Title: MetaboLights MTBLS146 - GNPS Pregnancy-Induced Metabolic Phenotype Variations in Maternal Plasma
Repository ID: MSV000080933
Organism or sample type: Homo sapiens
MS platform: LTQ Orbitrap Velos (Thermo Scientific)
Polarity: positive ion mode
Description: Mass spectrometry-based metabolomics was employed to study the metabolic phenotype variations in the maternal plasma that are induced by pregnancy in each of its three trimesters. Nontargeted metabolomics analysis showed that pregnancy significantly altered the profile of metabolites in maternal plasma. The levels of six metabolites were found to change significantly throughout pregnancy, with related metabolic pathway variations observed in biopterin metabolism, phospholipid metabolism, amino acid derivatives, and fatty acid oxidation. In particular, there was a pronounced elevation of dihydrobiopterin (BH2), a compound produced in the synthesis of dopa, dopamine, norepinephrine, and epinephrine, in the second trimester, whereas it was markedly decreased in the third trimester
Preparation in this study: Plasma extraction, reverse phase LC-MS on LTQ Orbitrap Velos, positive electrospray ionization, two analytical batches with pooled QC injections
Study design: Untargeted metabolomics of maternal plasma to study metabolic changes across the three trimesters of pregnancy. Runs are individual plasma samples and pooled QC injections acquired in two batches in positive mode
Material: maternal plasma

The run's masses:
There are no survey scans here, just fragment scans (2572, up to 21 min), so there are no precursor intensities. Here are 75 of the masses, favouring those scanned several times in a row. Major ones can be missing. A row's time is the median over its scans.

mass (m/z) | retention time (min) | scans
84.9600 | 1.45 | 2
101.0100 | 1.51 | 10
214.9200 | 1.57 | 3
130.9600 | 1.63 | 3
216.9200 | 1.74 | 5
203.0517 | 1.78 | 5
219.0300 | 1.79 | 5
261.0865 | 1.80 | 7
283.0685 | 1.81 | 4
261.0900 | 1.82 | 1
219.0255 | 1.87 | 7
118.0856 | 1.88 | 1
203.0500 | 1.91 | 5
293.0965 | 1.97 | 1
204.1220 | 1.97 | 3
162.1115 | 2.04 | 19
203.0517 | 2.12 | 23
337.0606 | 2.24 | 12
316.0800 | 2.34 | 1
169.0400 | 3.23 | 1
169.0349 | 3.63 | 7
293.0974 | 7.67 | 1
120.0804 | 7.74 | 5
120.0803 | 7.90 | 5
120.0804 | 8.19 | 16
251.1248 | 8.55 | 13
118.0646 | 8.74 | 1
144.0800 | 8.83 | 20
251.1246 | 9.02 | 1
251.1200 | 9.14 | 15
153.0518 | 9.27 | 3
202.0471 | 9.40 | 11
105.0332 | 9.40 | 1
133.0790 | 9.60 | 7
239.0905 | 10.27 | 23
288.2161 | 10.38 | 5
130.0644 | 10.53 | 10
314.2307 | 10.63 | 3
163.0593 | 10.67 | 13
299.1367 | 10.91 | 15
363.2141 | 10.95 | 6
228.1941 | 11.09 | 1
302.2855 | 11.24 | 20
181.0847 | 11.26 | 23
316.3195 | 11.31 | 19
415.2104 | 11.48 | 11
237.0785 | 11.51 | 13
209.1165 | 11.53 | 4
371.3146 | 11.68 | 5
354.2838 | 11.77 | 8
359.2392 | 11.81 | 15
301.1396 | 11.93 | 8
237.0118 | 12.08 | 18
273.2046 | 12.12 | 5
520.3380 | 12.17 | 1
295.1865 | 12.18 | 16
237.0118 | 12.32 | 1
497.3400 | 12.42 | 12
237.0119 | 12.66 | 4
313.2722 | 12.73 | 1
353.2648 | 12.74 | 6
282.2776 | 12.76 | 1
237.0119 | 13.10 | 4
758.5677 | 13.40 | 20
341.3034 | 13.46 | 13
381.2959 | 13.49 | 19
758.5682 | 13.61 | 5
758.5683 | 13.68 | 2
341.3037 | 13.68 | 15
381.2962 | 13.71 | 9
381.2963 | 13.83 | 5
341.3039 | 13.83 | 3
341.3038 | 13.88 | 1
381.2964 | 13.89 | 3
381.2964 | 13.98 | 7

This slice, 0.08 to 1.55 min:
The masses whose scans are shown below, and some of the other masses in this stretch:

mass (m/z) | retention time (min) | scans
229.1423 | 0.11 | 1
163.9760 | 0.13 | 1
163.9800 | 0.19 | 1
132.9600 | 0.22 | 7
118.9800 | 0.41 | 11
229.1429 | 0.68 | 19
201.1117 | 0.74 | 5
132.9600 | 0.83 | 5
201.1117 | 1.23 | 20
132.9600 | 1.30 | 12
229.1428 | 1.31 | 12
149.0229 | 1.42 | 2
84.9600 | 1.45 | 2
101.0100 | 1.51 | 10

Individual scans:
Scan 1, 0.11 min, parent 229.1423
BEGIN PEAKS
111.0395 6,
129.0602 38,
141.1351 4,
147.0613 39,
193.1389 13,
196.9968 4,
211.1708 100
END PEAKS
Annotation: Composition C12H21O4+; not identified further. A better scan would help confirm this. Some main peaks are unassigned, so the spectrum may be mixed.

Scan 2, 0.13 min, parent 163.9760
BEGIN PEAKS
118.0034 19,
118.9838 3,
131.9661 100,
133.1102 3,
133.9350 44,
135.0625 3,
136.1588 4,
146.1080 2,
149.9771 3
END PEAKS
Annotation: Reads as inorganic or metal-containing ion. A better scan would help confirm this.

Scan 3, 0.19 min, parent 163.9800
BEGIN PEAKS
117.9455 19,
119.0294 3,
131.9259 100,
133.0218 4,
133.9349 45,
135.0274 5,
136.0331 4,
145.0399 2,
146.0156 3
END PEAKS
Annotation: Reads as inorganic or metal-containing ion. A better scan would help confirm this.

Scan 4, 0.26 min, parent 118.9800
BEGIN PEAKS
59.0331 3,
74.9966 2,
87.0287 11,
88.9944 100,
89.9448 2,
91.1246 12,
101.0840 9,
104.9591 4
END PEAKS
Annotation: Reads as inorganic or metal-containing ion. A better scan would help confirm this.

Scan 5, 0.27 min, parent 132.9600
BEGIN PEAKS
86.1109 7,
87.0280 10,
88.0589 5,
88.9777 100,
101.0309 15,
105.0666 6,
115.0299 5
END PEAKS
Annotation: Reads as inorganic or metal-containing ion. A better scan would help confirm this.

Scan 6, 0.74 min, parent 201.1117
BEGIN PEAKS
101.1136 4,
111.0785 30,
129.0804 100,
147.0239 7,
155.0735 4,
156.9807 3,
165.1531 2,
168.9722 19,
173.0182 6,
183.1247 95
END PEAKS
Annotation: Tentative composition C10H17O4+. A better scan would help confirm this. Some main peaks are unassigned, so the spectrum may be mixed.

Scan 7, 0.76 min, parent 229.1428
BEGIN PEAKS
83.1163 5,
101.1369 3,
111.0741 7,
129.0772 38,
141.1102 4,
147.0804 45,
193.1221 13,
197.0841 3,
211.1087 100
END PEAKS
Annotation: Tentative composition C12H21O4+. A better scan would help confirm this. Some main peaks are unassigned, so the spectrum may be mixed.

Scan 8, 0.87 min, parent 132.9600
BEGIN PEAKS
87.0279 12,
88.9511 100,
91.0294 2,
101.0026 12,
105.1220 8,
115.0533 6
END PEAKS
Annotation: Reads as inorganic or metal-containing ion. A better scan would help confirm this.

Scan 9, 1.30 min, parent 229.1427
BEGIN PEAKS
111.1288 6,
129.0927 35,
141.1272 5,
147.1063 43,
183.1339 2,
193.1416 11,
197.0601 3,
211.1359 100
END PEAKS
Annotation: Composition C12H21O4+; not identified further. A better scan would help confirm this.

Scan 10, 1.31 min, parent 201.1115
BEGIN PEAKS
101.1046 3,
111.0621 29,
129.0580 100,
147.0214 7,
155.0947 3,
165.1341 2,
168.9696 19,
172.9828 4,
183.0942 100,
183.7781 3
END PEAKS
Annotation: Tentative composition C10H17O4+. A better scan would help confirm this. Some main peaks are unassigned, so the spectrum may be mixed.

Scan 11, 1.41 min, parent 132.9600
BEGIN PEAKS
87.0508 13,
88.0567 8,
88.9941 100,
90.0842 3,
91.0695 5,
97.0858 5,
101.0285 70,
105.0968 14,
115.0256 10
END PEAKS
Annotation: Reads as inorganic or metal-containing ion. A better scan would help confirm this.

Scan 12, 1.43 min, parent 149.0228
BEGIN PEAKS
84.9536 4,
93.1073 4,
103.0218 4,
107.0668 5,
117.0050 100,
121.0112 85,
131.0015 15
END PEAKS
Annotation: Tentative composition C8H5O3+. A better scan would help confirm this. Some main peaks are unassigned, so the spectrum may be mixed.

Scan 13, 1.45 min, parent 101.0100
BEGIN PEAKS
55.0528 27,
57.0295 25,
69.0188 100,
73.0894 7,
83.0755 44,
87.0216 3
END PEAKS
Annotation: Reads as inorganic or metal-containing ion. A better scan would help confirm this.

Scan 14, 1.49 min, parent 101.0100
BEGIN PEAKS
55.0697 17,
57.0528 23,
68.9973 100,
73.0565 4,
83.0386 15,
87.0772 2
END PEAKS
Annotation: Reads as inorganic or metal-containing ion. A better scan would help confirm this.

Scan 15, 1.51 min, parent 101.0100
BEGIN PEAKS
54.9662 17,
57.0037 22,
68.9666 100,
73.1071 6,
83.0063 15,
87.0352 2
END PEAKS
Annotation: Reads as inorganic or metal-containing ion. A better scan would help confirm this.

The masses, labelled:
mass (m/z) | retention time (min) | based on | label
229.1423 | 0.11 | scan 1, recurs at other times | probably C12H21O4+ (the spectrum may be mixed) (perhaps background, or a peak's tail)
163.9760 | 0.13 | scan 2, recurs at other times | probably an inorganic or metal-containing ion (perhaps background, or a peak's tail)
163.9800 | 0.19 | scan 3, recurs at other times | probably an inorganic or metal-containing ion (perhaps background, or a peak's tail)
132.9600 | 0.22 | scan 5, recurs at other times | probably an inorganic or metal-containing ion (perhaps background, or a peak's tail)
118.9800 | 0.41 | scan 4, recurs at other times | probably an inorganic or metal-containing ion (perhaps background, or a peak's tail)
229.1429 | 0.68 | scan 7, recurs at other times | tentatively C12H21O4+ (the spectrum may be mixed) (perhaps background, or a peak's tail)
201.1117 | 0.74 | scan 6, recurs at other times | tentatively C10H17O4+ (the spectrum may be mixed) (perhaps background, or a peak's tail)
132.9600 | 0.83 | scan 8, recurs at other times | probably an inorganic or metal-containing ion (perhaps background, or a peak's tail)
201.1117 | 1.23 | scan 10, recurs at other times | tentatively C10H17O4+ (the spectrum may be mixed) (perhaps background, or a peak's tail)
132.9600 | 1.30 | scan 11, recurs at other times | probably an inorganic or metal-containing ion (perhaps background, or a peak's tail)
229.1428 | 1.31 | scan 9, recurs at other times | probably C12H21O4+ (perhaps background, or a peak's tail)
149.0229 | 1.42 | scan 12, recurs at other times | tentatively C8H5O3+ (the spectrum may be mixed) (perhaps background, or a peak's tail)
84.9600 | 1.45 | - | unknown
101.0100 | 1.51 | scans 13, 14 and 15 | probably an inorganic or metal-containing ion